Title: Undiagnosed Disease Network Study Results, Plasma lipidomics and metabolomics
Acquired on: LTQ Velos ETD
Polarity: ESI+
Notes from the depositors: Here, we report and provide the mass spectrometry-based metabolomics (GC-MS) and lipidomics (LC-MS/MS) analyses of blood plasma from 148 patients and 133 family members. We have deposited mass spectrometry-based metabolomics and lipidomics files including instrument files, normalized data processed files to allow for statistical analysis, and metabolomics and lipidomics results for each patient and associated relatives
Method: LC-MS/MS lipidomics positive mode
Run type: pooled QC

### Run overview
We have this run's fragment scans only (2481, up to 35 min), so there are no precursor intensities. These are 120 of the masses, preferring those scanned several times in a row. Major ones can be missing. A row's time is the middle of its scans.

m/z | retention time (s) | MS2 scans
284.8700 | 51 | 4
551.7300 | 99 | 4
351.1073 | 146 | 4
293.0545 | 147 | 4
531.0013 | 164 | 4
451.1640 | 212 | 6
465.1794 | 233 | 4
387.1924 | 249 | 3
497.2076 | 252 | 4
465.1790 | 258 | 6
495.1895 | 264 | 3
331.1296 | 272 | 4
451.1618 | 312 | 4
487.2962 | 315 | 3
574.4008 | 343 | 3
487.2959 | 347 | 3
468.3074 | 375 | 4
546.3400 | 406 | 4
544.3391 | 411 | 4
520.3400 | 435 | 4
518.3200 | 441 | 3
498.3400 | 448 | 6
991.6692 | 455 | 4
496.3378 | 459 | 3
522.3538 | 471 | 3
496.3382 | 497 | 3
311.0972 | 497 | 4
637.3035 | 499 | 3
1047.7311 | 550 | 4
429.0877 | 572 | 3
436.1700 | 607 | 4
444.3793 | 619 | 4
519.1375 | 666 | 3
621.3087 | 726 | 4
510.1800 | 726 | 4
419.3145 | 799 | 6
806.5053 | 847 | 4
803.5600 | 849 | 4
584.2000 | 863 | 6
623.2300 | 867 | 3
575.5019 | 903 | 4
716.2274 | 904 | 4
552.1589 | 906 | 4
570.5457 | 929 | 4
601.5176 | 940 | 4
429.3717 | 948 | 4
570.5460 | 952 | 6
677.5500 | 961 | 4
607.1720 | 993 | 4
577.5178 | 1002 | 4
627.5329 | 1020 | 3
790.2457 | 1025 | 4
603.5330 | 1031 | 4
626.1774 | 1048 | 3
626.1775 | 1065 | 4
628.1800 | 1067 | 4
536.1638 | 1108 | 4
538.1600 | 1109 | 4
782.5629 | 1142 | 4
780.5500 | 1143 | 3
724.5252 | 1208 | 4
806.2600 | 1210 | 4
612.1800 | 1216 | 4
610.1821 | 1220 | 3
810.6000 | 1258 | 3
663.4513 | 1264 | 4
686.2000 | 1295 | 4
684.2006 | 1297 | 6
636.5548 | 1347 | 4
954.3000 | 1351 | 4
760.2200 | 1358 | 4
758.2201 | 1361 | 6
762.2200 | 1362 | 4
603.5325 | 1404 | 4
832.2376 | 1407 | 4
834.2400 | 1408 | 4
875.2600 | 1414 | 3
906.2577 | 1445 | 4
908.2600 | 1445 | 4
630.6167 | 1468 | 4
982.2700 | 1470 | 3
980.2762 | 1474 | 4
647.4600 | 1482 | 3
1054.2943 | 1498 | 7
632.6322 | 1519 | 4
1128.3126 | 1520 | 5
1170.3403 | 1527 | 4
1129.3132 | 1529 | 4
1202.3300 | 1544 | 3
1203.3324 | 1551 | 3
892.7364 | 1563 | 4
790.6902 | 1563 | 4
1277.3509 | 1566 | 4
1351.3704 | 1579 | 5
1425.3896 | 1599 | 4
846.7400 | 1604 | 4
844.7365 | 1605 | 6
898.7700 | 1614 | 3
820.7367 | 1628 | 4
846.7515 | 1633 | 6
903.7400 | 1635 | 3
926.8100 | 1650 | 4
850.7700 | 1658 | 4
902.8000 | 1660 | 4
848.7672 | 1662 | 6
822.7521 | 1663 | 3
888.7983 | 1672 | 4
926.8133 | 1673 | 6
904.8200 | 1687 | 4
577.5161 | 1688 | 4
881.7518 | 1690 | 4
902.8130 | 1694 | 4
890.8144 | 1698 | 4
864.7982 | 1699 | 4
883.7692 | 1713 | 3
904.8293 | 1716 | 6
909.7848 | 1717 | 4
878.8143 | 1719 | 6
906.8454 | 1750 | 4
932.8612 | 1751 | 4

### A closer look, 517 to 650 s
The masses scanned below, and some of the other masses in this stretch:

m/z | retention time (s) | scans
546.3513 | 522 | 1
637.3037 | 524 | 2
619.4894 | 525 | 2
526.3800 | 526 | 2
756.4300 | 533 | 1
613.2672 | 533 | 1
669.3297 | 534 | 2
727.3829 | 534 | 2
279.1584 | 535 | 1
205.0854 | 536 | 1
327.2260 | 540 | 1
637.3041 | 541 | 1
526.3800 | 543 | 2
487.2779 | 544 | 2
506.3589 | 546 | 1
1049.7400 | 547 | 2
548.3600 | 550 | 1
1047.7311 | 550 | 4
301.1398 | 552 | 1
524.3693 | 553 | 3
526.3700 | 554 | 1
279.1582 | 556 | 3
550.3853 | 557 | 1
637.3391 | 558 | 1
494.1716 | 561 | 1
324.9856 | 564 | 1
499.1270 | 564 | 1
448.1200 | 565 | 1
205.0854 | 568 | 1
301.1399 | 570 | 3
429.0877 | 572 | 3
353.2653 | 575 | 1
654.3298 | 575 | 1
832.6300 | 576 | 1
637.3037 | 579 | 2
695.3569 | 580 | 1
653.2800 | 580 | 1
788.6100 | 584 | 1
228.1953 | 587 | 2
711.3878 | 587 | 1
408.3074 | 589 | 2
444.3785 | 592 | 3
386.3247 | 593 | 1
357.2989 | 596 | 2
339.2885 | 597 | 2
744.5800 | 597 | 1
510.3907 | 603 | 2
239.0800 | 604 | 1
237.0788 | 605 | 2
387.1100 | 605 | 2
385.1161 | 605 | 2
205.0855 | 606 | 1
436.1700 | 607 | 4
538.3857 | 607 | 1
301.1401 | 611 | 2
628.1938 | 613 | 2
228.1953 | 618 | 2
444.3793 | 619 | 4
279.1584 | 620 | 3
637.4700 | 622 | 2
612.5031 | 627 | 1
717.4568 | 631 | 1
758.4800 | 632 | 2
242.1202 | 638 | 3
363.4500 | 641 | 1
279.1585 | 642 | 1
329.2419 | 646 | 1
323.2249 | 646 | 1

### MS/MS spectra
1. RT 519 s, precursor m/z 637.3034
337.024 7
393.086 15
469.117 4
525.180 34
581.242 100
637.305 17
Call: Mass differences fit C4H8 to 581.242. Formula candidates: C29H49O15+ 0.66; C33H51O8P2+ 0.28. The first would be C29H48O15 as [M+H]+. Under C29H49O15+: peaks explained: 581.242 C25H41O15+, 525.180 C21H33O15+, 393.086 C11H21O15+. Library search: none.

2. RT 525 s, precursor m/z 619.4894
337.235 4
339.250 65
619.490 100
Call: Ion formula probably C36H68NaO6+. This scan alone may not settle the call. Confidence 0.84.
Peak assignments:
- 619.490 C36H68NaO6+ (precursor)
- 339.250 C18H36NaO4+
- 337.235 C18H34NaO4+

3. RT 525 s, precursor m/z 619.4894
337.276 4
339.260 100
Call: Ion formula probably C36H68NaO6+. This scan alone may not settle the call. Much of the strong signal is not assigned to this ion.

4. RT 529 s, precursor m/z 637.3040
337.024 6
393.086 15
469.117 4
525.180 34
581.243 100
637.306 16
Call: Mass differences fit C4H8 to 581.243. Formula candidates: C29H49O15+ 0.84. The first would be C29H48O15 as [M+H]+. Under C29H49O15+: assigned product ions: 581.243 C25H41O15+, 525.180 C21H33O15+, 393.086 C11H21O15+. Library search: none.

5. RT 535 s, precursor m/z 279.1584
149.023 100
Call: [M+H]+ of C16H22O4; a weak lead is Dibutyl phthalate, CCCCOC(=O)c1ccccc1C(=O)OCCCC or something close to it. Confidence 0.52.
Peak assignments:
- 149.023 C8H5O3+

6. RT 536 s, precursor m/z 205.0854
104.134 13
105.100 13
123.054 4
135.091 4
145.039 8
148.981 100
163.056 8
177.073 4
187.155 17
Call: Ion formula probably C12H13O3+. This scan alone may not settle the call. Much of the strong signal is not assigned to this ion.

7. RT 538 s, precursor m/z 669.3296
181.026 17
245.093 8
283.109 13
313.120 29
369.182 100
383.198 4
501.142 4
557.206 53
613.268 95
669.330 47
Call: Mass differences fit C4H8 to 613.268. Formula candidates: C34H55O9P2+ 0.17; C41H46N2NaO5+ 0.12. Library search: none.

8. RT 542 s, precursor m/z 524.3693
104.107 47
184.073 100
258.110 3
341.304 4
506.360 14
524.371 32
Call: Lipid: LPC 18:0 (C26H54NO7P, [M+H]+). The spectrum gives chain length, not branching or attachment site.
Peak assignments:
- 524.371 C26H55NO7P+ (precursor)
- 506.360 C26H53NO6P+ (H2O lost)
- 184.073 C5H15NO4P+
- 104.107 C5H14NO+

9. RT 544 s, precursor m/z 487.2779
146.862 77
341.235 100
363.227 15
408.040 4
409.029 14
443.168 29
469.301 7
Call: Ion formula probably C23H45NaO7P+. This scan alone may not settle the call.

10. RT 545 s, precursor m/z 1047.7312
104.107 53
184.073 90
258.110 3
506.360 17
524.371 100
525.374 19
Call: Appears at about the same time as scan 8, and together they fit one molecule, C26H54NO7P, as [M+H]+ there and [2M+H]+ here. That would make the ion C52H109N2O14P2+.
Peak assignments:
- 506.360 C26H53NO6P+
- 184.073 C5H15NO4P+
- 104.107 C5H14NO+

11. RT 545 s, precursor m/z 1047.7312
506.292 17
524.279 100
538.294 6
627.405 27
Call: Comes out with scan 8, and the two masses fit one molecule, C26H54NO7P, as [M+H]+ there and [2M+H]+ here. The ion is then C52H109N2O14P2+.

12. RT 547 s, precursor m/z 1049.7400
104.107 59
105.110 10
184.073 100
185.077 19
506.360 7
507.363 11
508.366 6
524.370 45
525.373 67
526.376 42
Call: Ion formula probably C52H109N2O14P2+. The selected precursor is its M+2 isotope peak.

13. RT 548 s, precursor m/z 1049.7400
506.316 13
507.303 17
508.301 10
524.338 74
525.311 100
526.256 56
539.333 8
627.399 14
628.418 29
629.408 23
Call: Ion formula probably C52H109N2O14P2+. The selected precursor is its M+2 isotope peak.

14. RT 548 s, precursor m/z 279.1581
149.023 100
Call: [M+H]+ of C16H22O4; a weak lead is Dibutyl phthalate, CCCCOC(=O)c1ccccc1C(=O)OCCCC or something close to it. Confidence 0.52.
Peak assignments:
- 149.023 C8H5O3+

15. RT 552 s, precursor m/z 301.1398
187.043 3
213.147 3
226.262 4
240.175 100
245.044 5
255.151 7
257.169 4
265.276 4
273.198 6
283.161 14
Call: Ion formula C16H22NaO4+; adduct and structure open. Another ion of the same compound would help confirm this.

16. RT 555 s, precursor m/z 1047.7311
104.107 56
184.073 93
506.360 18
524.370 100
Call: This mass peaks at the same time as that of scan 8, and together they fit one molecule, C26H54NO7P, as [M+H]+ there and [2M+H]+ here. So this ion is probably C52H109N2O14P2+.
Peak assignments:
- 506.360 C26H53NO6P+
- 184.073 C5H15NO4P+
- 104.107 C5H14NO+

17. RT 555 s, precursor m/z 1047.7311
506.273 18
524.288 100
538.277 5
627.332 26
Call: This mass peaks at the same time as that of scan 8, and the two masses fit one molecule, C26H54NO7P, as [M+H]+ there and [2M+H]+ here. That would make the ion C52H109N2O14P2+.

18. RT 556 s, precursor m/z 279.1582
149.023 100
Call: [M+H]+ of C16H22O4; a weak lead is Dibutyl phthalate, CCCCOC(=O)c1ccccc1C(=O)OCCCC or something close to it. Confidence 0.52. Class: Benzene and substituted derivatives.
Peak assignments:
- 149.023 C8H5O3+

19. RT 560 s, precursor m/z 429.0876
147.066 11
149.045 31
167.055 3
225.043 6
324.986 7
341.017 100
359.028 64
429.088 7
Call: Reads as siloxane background ion. Confidence 0.95.

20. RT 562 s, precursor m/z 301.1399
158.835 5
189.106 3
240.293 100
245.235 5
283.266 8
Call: Ion formula C16H22NaO4+; adduct and structure open. Another ion of the same compound would help confirm this.

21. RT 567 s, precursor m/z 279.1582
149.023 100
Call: [M+H]+ of C16H22O4; a weak lead is Dibutyl phthalate, CCCCOC(=O)c1ccccc1C(=O)OCCCC or something close to it. Confidence 0.51.
Peak assignments:
- 149.023 C8H5O3+

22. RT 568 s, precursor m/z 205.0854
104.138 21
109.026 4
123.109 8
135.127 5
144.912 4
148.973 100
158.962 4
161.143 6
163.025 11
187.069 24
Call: Ion formula C12H13O3+; adduct and structure open. This scan alone may not settle the call. Much of the strong signal is not assigned to this ion.

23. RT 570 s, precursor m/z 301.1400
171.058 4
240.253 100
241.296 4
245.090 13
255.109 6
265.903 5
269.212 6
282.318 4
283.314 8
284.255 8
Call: Ion formula C16H22NaO4+; adduct and structure open. Another ion of the same compound would help confirm this.

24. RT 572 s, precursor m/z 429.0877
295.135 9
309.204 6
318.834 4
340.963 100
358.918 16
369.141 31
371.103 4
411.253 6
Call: Reads as inorganic or metal-containing ion. Confidence 0.80.

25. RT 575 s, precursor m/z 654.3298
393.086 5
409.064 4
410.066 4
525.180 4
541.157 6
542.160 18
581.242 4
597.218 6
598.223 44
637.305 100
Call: Ion formula probably C33H54NO8P2+. The call may need more than this one scan. Confidence 0.61.
Peak assignments:
- 637.305 C33H51O8P2+ (NH3 lost)
- 393.086 C15H23O8P2+
Ranked candidates for C33H50O8P2 [M+NH4]+:
- CC(C)(C)c1ccc(OP2(=O)OCC3(CO2)COP(=O)(Oc2ccc(C(C)(C)C)cc2C(C)(C)C)OC3)c(C(C)(C)C)c1 0.30
- none of these 0.70

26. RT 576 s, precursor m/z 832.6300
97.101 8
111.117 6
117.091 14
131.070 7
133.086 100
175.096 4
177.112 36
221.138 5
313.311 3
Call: [M+NH4]+ of C42H86O14; a weak lead is CCCCCCCCCCCCCCCCOCCOCCOCCOCCOCCOCCOCCOCCOCCOCCOCCOCCOCCO or something close to it. Confidence 0.56.
Peak assignments:
- 221.138 C10H21O5+
- 177.112 C8H17O4+
- 133.086 C6H13O3+
- 131.070 C6H11O3+
- 117.091 C6H13O2+
- 111.117 C8H15+
- 97.101 C7H13+

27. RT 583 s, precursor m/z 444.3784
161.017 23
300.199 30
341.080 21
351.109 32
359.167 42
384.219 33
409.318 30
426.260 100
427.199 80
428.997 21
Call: Reads as siloxane background ion. This scan alone may not settle the call. Confidence 0.93.

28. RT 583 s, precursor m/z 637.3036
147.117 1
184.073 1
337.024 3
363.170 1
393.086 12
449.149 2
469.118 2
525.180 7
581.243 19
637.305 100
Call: [M+H]+ of C33H50O8P2; best candidate, uncertain: CC(C)(C)c1ccc(OP2(=O)OCC3(CO2)COP(=O)(Oc2ccc(C(C)(C)C)cc2C(C)(C)C)OC3)c(C(C)(C)C)c1. This scan alone may not settle the call. Confidence 0.57.
Peak assignments:
- 637.305 C33H51O8P2+ (precursor)
- 581.243 C29H43O8P2+ (C4H8 lost)
- 525.180 C25H35O8P2+
- 469.118 C21H27O8P2+
- 449.149 C19H31O8P2+
- 393.086 C15H23O8P2+
- 337.024 C11H15O8P2+
- 147.117 C11H15+
Ranked candidates for C33H50O8P2 [M+H]+:
- CC(C)(C)c1ccc(OP2(=O)OCC3(CO2)COP(=O)(Oc2ccc(C(C)(C)C)cc2C(C)(C)C)OC3)c(C(C)(C)C)c1 0.57
- none of these 0.43

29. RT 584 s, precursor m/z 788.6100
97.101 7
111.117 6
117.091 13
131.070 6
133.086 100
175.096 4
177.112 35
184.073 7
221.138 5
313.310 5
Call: [M+NH4]+ of C40H82O13; a weak lead is CCCCCCCCCCCCCCCCOCCOCCOCCOCCOCCOCCOCCOCCOCCOCCOCCOCCO or something close to it. Confidence 0.58.
Peak assignments:
- 313.310 C20H41O2+
- 221.138 C10H21O5+
- 177.112 C8H17O4+
- 175.096 C8H15O4+
- 133.086 C6H13O3+
- 131.070 C6H11O3+
- 117.091 C6H13O2+
- 111.117 C8H15+
- 97.101 C7H13+

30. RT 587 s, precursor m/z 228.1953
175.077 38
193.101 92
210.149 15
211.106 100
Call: Ion formula probably C13H26NO2+. Much of the strong signal is not assigned to this ion.

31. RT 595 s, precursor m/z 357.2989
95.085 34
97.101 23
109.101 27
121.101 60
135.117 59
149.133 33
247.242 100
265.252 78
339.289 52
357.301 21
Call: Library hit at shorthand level: MG 18:1 | C21H40O4 | [M+H]+.
Peak assignments:
- 357.301 C21H41O4+ (precursor)
- 339.289 C21H39O3+ (H2O lost)
- 265.252 C18H33O+ (C3H8O3 lost)
- 247.242 C18H31+
- 149.133 C11H17+
- 135.117 C10H15+
- 121.101 C9H13+
- 109.101 C8H13+
- 97.101 C7H13+
- 95.085 C7H11+

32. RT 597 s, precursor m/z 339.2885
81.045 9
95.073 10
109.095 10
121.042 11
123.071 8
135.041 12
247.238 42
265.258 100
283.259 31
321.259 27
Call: Comes out with scan 31, and the two masses fit one molecule, C21H40O4, as [M+H]+ there and [M+H-H2O]+ here. So this ion is probably C21H39O3+.

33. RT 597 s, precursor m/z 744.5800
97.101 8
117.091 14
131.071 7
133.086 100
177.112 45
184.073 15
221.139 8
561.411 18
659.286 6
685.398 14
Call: [M+NH4]+ of C38H78O12; a weak lead is CCCCCCCCCCCCCCCCOCCOCCOCCOCCOCCOCCOCCOCCOCCOCCOCCO or something close to it. Confidence 0.60.
Peak assignments:
- 221.139 C10H21O5+
- 177.112 C8H17O4+
- 133.086 C6H13O3+
- 131.071 C6H11O3+
- 117.091 C6H13O2+
- 97.101 C7H13+

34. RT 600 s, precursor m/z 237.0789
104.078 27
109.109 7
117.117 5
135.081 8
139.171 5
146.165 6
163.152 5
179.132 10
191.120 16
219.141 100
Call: Low-mass fragments fit 135.081 C9H11O+. Formula: undetermined. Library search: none.

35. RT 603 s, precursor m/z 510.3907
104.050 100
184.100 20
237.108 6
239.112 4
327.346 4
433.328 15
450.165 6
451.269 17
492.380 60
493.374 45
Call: Ion formula probably C26H57NO6P+. Confidence 0.68.
Peak assignments:
- 492.380 C26H55NO5P+ (H2O lost)
- 104.050 C7H6N+

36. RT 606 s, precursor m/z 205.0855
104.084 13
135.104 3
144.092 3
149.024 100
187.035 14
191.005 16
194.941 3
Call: Likely formula C12H12O3 ([M+H]+, ion C12H13O3+). Confidence 0.71.
Peak assignments:
- 149.024 C8H5O3+ (C4H8 lost)

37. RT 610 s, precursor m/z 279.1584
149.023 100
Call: Likely formula C16H22O4 ([M+H]+, ion C16H23O4+). Confidence 0.85.
Peak assignments:
- 149.023 C8H5O3+
Ranked candidates for C16H22O4 [M+H]+:
- Dibutyl phthalate, CCCCOC(=O)c1ccccc1C(=O)OCCCC 0.23
- Diisobutyl phthalate, CC(C)COC(=O)c1ccccc1C(=O)OCC(C)C 0.08
- Octyl hydrogen phthalate, CCCCCCCCOC(=O)c1ccccc1C(=O)O 0.06
- none of these 0.63

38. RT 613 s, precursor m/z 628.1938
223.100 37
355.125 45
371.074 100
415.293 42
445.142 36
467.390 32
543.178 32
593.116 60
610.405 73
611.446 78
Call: Reads as siloxane background ion. This scan alone may not settle the call. Confidence 0.93.

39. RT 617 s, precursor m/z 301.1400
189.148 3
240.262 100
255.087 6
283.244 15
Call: Ion formula probably C16H22NaO4+. This scan alone may not settle the call.

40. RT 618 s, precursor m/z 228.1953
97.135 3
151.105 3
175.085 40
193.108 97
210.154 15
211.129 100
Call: Ion formula probably C13H26NO2+. This scan alone may not settle the call. Much of the strong signal is not assigned to this ion.

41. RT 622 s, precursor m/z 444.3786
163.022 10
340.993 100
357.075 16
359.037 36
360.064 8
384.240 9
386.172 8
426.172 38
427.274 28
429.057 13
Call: Reads as siloxane background ion. This scan alone may not settle the call. Confidence 0.93.

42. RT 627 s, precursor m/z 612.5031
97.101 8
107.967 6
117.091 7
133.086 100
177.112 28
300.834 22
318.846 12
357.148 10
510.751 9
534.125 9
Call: Low-mass fragments fit 133.086 C6H13O3+, 117.091 C6H13O2+, 97.101 C7H13+. Commonly read as 133.086 (polyethylene glycol unit), though other structures fit. Formula: undetermined. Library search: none.

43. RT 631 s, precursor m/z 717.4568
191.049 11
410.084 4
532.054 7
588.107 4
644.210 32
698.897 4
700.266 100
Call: Ion formula probably C42H61N4O6+. This scan alone may not settle the call. Much of the strong signal is not assigned to this ion.

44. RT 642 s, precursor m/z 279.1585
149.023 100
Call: Likely formula C16H22O4 ([M+H]+, ion C16H23O4+). Confidence 0.87.
Peak assignments:
- 149.023 C8H5O3+

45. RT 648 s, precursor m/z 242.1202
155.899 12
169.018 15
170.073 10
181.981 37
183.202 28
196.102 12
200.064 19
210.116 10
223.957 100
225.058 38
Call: Ion formula probably C12H20NO2S+. This scan alone may not settle the call. Much of the strong signal is not assigned to this ion.

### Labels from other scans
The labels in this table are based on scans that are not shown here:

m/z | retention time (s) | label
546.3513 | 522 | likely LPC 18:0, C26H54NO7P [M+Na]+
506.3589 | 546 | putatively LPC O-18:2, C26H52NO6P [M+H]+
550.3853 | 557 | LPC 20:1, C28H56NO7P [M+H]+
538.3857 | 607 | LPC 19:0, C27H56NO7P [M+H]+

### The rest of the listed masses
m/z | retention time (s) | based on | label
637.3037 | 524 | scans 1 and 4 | not assigned
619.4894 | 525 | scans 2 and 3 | tentatively C36H68NaO6+
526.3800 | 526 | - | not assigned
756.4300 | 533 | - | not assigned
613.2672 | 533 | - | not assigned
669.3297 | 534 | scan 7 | not assigned
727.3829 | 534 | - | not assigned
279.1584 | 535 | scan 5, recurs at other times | tentatively Dibutyl phthalate or an isomer, C16H22O4 [M+H]+, usually a lab contaminant (perhaps background, or a peak's tail)
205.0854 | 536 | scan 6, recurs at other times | tentatively C12H13O3+ (the spectrum may be mixed) (perhaps background, or a peak's tail)
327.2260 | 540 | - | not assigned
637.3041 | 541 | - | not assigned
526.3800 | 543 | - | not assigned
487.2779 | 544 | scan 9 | tentatively C23H45NaO7P+
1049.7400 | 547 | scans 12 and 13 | perhaps an isotope peak of C52H109N2O14P2+
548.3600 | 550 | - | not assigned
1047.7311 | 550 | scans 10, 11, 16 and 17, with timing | probably [2M+H]+ of the molecule that gives 524.3693 (LPC 18:0)
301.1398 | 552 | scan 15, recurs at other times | probably C16H22NaO4+ (perhaps background, or a peak's tail)
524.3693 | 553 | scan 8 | LPC 18:0, C26H54NO7P [M+H]+
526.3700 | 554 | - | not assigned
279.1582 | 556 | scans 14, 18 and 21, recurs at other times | tentatively Dibutyl phthalate or an isomer, C16H22O4 [M+H]+, usually a lab contaminant (perhaps background, or a peak's tail)
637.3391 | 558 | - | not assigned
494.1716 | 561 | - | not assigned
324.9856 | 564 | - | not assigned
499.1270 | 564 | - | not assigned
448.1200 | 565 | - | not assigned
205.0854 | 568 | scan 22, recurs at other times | probably C12H13O3+ (the spectrum may be mixed) (perhaps background, or a peak's tail)
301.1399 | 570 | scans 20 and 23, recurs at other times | probably C16H22NaO4+ (perhaps background, or a peak's tail)
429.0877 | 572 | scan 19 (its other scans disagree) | probably a siloxane background ion
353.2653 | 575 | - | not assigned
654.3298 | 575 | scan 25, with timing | probably [M+NH4]+ of the molecule that gives 637.3037 (C33H50O8P2), usually a lab contaminant
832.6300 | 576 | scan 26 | tentatively CCCCCCCCCCCCCCCCOCCOCCOCCOCCOCCOCCOCCOCCOCCOCCOCCOCCOCCO or an isomer, C42H86O14 [M+NH4]+, usually a lab contaminant
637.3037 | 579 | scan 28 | tentatively CC(C)(C)c1ccc(OP2(=O)OCC3(CO2)COP(=O)(Oc2ccc(C(C)(C)C)cc2C(C)(C)C)OC3)c(C(C)(C)C)c1, C33H50O8P2 [M+H]+, usually a lab contaminant
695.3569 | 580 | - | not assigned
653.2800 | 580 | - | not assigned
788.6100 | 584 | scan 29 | tentatively CCCCCCCCCCCCCCCCOCCOCCOCCOCCOCCOCCOCCOCCOCCOCCOCCOCCO or an isomer, C40H82O13 [M+NH4]+, usually a lab contaminant
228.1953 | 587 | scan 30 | tentatively C13H26NO2+ (the spectrum may be mixed)
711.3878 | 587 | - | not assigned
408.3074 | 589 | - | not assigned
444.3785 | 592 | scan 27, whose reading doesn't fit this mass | not assigned
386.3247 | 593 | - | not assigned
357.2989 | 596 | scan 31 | putatively MG 18:1, C21H40O4 [M+H]+
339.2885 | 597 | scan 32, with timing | probably [M+H-H2O]+ of the molecule that gives 357.2989 (putatively MG 18:1)
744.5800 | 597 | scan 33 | tentatively CCCCCCCCCCCCCCCCOCCOCCOCCOCCOCCOCCOCCOCCOCCOCCOCCO or an isomer, C38H78O12 [M+NH4]+, usually a lab contaminant
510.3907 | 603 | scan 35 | tentatively C26H57NO6P+
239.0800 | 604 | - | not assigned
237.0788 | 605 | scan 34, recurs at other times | not assigned (perhaps background, or a peak's tail)
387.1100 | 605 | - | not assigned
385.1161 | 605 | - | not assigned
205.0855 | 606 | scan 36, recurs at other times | probably C12H12O3 [M+H]+ (perhaps background, or a peak's tail)
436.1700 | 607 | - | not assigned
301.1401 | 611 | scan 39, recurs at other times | tentatively C16H22NaO4+ (perhaps background, or a peak's tail)
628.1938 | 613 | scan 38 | probably a siloxane background ion
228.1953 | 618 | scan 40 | tentatively C13H26NO2+ (the spectrum may be mixed)
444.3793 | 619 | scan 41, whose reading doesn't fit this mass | not assigned
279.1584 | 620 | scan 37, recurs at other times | probably C16H22O4 [M+H]+ (perhaps background, or a peak's tail)
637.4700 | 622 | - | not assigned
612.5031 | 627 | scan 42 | not assigned
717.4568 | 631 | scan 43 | tentatively C42H61N4O6+ (the spectrum may be mixed)
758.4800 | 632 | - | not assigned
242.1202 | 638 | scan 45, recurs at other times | tentatively C12H20NO2S+ (the spectrum may be mixed) (perhaps background, or a peak's tail)
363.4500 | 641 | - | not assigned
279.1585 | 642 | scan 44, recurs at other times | probably C16H22O4 [M+H]+ (perhaps background, or a peak's tail)
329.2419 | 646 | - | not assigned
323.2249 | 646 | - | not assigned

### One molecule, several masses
- At 553 s, 2 masses probably come from one molecule, LPC 18:0 (C26H54NO7P): 524.3693 [M+H]+ and 1047.7311 [2M+H]+.
- At 579 s, 2 masses probably come from one molecule, tentatively CC(C)(C)c1ccc(OP2(=O)OCC3(CO2)COP(=O)(Oc2ccc(C(C)(C)C)cc2C(C)(C)C)OC3)c(C(C)(C)C)c1 (C33H50O8P2), usually a lab contaminant: 637.3037 [M+H]+ and 654.3298 [M+NH4]+.
- At 596 s, 2 masses probably come from one molecule, putatively MG 18:1 (C21H40O4): 357.2989 [M+H]+ and 339.2885 [M+H-H2O]+.